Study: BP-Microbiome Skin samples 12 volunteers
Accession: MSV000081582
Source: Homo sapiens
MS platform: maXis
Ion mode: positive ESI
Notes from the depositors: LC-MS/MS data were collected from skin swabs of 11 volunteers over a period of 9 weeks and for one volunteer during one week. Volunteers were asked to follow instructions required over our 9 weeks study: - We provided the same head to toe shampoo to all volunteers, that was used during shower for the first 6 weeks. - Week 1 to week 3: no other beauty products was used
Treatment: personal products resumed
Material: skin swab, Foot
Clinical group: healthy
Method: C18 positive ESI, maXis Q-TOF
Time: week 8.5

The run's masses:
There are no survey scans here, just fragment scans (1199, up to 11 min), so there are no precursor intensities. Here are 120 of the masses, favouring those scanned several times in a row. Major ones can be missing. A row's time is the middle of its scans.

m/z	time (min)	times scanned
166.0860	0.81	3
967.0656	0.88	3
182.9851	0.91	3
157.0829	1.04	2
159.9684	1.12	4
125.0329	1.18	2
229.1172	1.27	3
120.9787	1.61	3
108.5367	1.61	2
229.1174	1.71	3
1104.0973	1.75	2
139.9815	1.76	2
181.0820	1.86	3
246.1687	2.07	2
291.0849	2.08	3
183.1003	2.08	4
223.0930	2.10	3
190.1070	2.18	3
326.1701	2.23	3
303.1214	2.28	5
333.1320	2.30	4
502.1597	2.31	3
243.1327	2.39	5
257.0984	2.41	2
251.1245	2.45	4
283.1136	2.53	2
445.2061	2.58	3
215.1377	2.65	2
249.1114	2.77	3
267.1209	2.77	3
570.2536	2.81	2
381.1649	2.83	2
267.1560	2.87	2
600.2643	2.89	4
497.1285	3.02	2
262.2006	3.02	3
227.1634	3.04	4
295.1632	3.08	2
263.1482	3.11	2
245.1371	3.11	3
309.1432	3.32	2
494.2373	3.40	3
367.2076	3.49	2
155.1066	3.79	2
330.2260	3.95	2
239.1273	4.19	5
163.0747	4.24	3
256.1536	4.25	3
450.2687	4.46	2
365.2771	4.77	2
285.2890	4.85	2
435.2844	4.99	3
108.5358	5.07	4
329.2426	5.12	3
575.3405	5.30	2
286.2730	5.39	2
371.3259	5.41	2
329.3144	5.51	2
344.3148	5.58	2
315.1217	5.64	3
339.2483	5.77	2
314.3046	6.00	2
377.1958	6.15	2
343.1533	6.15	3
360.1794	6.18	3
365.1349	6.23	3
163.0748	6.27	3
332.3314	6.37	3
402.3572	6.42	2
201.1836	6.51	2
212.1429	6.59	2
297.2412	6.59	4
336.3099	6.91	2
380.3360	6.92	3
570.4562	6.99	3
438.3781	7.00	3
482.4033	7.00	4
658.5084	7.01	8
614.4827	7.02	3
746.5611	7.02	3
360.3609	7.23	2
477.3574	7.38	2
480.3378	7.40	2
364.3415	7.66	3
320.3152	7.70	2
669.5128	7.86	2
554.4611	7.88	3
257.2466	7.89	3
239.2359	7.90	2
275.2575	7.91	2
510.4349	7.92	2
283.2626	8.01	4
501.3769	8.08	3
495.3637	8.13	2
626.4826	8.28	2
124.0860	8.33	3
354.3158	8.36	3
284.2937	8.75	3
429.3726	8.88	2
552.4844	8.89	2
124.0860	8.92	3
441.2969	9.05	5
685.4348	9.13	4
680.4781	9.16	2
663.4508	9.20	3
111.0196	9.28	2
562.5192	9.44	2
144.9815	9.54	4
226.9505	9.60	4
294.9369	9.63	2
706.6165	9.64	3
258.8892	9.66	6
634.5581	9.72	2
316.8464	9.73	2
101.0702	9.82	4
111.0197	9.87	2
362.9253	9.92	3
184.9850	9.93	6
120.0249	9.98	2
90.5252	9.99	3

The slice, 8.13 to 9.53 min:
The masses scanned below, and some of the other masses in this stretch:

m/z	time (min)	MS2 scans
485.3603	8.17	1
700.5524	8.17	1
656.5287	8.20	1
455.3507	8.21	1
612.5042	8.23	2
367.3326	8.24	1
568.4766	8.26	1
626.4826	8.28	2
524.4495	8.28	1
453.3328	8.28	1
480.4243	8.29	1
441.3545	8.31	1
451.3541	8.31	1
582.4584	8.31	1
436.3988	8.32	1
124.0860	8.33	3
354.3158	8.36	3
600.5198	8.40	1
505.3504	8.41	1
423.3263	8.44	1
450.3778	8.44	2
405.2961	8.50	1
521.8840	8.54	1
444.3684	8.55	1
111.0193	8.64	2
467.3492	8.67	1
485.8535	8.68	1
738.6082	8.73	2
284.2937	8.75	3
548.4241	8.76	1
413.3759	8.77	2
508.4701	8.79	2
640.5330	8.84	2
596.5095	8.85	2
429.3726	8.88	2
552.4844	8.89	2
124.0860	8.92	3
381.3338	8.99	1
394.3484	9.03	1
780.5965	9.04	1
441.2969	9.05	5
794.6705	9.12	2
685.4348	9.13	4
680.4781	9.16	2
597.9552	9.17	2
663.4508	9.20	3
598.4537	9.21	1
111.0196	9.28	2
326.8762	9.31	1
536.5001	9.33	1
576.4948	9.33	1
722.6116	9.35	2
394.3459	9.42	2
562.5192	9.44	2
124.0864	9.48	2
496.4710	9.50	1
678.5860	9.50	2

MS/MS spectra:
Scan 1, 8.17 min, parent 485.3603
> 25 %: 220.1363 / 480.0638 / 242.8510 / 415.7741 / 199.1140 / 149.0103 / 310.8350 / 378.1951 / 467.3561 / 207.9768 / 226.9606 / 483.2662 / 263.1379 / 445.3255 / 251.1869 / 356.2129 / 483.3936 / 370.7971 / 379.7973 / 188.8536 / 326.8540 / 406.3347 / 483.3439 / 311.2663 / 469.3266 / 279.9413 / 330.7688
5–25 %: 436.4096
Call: Ion formula probably C29H50NaO4+. Another ion of the same compound would help confirm this. Much of the strong signal is not assigned to this ion.

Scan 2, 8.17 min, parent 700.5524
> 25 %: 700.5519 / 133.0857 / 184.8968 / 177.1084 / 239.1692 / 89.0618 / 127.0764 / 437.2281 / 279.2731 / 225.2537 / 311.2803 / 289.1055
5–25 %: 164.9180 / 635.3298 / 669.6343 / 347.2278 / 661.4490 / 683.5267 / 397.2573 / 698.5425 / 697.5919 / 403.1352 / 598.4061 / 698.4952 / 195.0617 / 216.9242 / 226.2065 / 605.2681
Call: Ion formula probably C36H78NO11+. A better scan would help confirm this. Much of the strong signal is not assigned to this ion.

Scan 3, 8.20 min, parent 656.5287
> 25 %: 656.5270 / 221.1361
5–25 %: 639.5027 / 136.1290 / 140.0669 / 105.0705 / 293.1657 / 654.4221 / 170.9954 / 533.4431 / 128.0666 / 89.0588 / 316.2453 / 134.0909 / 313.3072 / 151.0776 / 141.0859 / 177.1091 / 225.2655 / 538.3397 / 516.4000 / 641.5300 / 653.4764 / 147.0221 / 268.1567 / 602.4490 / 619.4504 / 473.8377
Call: Ion formula probably C34H74NO10+. A better scan would help confirm this.

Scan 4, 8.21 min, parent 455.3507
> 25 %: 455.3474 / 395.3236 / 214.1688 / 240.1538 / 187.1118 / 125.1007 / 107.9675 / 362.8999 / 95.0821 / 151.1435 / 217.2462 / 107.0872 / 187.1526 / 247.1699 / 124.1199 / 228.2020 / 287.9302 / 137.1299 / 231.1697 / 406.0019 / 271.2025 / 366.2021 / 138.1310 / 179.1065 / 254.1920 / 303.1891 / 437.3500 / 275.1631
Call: Ion formula probably C30H47O3+. Much of the strong signal is not assigned to this ion.

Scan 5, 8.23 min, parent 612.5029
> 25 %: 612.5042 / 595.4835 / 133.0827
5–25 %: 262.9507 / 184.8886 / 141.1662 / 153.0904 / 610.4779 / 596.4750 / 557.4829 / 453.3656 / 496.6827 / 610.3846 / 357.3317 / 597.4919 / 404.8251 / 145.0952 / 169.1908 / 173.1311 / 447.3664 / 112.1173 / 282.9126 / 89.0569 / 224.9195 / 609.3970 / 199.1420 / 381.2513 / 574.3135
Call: Ion formula probably C32H70NO9+. A better scan would help confirm this. Much of the strong signal is not assigned to this ion.

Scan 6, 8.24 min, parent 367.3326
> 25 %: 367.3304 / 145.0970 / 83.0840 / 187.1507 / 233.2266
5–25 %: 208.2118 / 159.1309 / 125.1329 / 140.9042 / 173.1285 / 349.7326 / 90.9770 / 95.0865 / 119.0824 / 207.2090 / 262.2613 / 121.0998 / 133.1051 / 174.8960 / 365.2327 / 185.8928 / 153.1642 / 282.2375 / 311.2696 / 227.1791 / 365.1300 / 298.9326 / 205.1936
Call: Mass differences fit C4H8 to 311.2696. Low-mass fragments fit 153.1642 C11H21+, 125.1329 C9H17+, 95.0865 C7H11+, 83.0840 C6H11+.

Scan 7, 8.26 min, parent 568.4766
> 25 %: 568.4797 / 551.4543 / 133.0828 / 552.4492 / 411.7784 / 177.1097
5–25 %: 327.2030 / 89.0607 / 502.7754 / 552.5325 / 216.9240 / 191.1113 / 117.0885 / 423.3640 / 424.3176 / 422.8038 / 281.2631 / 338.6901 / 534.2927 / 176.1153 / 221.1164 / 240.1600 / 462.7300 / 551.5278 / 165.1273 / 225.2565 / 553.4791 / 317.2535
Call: Ion formula probably C30H66NO8+. A better scan would help confirm this. Much of the strong signal is not assigned to this ion.

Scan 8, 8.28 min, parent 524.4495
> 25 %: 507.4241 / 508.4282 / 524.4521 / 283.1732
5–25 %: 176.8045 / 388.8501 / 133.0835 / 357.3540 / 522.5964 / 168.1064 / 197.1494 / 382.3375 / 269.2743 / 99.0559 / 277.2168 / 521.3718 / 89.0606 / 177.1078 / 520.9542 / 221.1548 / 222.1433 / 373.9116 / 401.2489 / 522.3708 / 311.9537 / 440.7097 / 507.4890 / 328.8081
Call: The ion is C28H62NO7+. A better scan would help confirm this. Much of the strong signal is not assigned to this ion.

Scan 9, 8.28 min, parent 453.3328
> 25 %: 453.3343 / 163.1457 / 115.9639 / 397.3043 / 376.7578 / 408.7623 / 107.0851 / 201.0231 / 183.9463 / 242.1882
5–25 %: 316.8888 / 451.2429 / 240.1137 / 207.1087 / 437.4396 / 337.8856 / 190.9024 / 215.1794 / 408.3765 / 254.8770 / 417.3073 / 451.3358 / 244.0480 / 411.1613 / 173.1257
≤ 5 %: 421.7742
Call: Ion formula probably C28H46NaO3+. Another ion of the same compound would help confirm this. Much of the strong signal is not assigned to this ion.

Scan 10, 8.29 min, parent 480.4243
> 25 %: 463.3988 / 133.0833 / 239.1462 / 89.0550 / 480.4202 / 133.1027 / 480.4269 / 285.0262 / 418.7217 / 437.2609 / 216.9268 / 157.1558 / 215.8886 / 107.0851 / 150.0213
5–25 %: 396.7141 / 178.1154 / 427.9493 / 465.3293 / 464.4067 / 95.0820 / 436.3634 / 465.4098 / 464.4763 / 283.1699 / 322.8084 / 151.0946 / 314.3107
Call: Ion formula probably C26H58NO6+. Much of the strong signal is not assigned to this ion.

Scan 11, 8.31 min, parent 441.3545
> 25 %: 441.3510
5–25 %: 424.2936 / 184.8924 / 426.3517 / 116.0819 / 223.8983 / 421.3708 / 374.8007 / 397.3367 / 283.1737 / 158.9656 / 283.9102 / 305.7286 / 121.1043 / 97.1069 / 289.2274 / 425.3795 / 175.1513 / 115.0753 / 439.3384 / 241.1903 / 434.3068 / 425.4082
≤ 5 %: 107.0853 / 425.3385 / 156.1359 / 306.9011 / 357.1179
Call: Ion formula probably C24H50NaO5+. Another ion of the same compound would help confirm this.

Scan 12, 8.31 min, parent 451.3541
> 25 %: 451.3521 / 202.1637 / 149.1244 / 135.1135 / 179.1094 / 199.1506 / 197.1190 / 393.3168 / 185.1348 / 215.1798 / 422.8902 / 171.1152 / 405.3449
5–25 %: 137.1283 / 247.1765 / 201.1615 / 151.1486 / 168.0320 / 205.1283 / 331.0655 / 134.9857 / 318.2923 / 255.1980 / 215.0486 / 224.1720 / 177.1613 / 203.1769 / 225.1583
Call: Low-mass fragments fit 151.1486 C11H19+.

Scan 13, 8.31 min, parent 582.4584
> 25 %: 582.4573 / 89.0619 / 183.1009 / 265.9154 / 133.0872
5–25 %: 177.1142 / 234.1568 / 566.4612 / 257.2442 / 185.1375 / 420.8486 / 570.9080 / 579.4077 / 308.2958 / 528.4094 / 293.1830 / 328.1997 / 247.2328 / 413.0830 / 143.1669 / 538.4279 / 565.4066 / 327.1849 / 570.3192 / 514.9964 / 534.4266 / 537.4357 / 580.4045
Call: Ion formula probably C30H64NO9+. The call may need more than this one scan.

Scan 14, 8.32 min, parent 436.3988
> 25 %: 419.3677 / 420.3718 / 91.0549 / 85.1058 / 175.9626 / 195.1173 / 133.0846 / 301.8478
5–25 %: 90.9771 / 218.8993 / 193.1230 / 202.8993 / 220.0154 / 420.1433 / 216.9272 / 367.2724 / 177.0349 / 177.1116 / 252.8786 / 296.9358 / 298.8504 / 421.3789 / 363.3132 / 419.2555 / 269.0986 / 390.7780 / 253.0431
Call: Ion formula probably C24H54NO5+. A better scan would help confirm this.

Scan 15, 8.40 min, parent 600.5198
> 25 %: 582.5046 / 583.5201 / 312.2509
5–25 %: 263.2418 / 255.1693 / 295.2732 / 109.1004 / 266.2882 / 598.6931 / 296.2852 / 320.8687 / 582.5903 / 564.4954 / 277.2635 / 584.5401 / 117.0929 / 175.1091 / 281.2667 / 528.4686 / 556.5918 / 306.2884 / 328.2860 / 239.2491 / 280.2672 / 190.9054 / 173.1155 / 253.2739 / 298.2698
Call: Ion formula probably C35H70NO6+. A better scan would help confirm this. Much of the strong signal is not assigned to this ion.

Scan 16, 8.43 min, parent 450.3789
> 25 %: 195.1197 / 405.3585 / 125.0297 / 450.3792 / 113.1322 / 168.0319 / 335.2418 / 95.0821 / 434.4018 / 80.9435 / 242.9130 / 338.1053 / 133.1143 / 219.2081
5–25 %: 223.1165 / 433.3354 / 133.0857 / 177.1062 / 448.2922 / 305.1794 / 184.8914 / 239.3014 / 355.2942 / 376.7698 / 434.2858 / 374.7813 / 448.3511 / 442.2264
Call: Mass differences fit CH3NO to 405.3585. Low-mass fragments fit 113.1322 C8H17+.

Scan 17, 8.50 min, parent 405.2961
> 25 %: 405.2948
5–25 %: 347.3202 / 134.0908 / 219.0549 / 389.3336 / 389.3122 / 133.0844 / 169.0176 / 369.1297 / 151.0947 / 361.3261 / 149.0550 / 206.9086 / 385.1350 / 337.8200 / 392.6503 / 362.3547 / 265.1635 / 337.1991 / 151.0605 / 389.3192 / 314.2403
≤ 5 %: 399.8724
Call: Ion formula probably C23H42NaO4+. Another ion of the same compound would help confirm this.

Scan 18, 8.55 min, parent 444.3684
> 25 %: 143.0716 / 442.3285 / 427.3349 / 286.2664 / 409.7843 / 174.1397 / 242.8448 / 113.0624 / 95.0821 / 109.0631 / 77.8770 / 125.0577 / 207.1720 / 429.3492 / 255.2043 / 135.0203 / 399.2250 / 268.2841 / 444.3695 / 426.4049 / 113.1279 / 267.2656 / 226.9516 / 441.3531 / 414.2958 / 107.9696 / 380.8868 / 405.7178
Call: Ion formula probably C25H50NO5+. A better scan would help confirm this. Much of the strong signal is not assigned to this ion.

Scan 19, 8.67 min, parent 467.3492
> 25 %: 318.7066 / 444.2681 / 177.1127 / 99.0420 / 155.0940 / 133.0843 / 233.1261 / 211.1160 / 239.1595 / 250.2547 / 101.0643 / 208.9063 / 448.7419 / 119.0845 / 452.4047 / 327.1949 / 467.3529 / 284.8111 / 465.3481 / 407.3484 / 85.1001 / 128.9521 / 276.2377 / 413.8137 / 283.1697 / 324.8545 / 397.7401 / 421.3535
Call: Ion formula probably C29H48NaO3+. Another ion of the same compound would help confirm this. Much of the strong signal is not assigned to this ion.

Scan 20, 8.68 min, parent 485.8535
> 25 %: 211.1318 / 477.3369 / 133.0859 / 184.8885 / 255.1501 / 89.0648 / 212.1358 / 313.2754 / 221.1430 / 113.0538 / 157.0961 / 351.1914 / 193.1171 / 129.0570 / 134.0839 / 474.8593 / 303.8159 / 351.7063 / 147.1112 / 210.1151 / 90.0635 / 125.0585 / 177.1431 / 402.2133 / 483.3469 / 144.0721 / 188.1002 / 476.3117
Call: Low-mass fragments fit 147.1112 C6H15N2O2+.

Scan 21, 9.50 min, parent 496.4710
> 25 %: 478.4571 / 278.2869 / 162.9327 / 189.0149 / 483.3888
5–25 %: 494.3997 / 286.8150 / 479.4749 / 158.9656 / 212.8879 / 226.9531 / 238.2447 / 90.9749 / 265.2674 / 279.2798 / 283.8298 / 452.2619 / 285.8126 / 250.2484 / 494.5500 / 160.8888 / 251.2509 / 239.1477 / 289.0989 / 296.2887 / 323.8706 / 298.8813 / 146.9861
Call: Mass differences fit H2O to 478.4571.

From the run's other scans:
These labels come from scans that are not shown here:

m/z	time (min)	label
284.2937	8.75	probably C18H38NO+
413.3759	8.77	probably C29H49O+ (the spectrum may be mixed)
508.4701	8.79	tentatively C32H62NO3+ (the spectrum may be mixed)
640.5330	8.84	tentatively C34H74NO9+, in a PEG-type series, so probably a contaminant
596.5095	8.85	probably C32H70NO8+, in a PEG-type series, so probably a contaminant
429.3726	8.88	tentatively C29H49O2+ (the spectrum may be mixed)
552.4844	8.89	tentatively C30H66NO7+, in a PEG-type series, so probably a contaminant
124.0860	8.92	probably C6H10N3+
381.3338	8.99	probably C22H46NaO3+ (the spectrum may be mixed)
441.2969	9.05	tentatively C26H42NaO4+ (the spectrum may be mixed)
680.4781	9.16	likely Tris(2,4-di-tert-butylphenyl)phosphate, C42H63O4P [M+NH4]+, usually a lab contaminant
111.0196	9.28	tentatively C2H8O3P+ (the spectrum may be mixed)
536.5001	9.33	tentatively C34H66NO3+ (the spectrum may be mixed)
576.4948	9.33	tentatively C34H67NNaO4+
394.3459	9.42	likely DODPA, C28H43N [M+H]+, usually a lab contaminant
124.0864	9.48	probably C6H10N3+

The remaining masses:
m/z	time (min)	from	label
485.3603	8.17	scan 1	tentatively C29H50NaO4+ (the spectrum may be mixed)
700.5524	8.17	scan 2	tentatively C36H78NO11+ (the spectrum may be mixed), in a PEG-type series, so probably a contaminant
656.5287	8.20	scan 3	tentatively C34H74NO10+, in a PEG-type series, so probably a contaminant
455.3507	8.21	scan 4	tentatively C30H47O3+ (the spectrum may be mixed)
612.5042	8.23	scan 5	tentatively C32H70NO9+ (the spectrum may be mixed), in a PEG-type series, so probably a contaminant
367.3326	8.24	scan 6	not assigned
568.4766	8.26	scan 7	tentatively C30H66NO8+ (the spectrum may be mixed), in a PEG-type series, so probably a contaminant
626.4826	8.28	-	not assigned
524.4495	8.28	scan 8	probably C28H62NO7+ (the spectrum may be mixed), in a PEG-type series, so probably a contaminant
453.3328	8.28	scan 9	tentatively C28H46NaO3+ (the spectrum may be mixed)
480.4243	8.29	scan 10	tentatively C26H58NO6+ (the spectrum may be mixed), in a PEG-type series, so probably a contaminant
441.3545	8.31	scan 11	tentatively C24H50NaO5+
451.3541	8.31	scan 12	not assigned
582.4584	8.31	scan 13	tentatively C30H64NO9+
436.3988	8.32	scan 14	tentatively C24H54NO5+, in a PEG-type series, so probably a contaminant
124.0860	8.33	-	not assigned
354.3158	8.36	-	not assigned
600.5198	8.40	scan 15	tentatively C35H70NO6+ (the spectrum may be mixed)
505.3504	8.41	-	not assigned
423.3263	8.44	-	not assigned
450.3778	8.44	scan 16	not assigned
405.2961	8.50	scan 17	tentatively C23H42NaO4+
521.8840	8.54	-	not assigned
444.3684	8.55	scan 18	tentatively C25H50NO5+ (the spectrum may be mixed)
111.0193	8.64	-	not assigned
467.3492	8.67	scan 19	tentatively C29H48NaO3+ (the spectrum may be mixed)
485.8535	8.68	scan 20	not assigned
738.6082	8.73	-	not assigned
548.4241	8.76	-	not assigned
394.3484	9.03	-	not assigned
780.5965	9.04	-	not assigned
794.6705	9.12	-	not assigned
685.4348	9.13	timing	probably [M+Na]+ of the molecule that gives 680.4781 (likely Tris(2,4-di-tert-butylphenyl)phosphate), usually a lab contaminant
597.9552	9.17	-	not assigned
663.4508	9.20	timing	probably [M+H]+ of the molecule that gives 680.4781 (likely Tris(2,4-di-tert-butylphenyl)phosphate), usually a lab contaminant
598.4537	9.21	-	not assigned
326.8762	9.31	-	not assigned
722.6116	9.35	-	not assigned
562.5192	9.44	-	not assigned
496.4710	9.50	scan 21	not assigned
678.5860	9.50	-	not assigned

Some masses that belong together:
- At 9.16 min, 3 masses probably come from one molecule, likely Tris(2,4-di-tert-butylphenyl)phosphate (C42H63O4P), usually a lab contaminant: 680.4781 [M+NH4]+, 663.4508 [M+H]+ and 685.4348 [M+Na]+.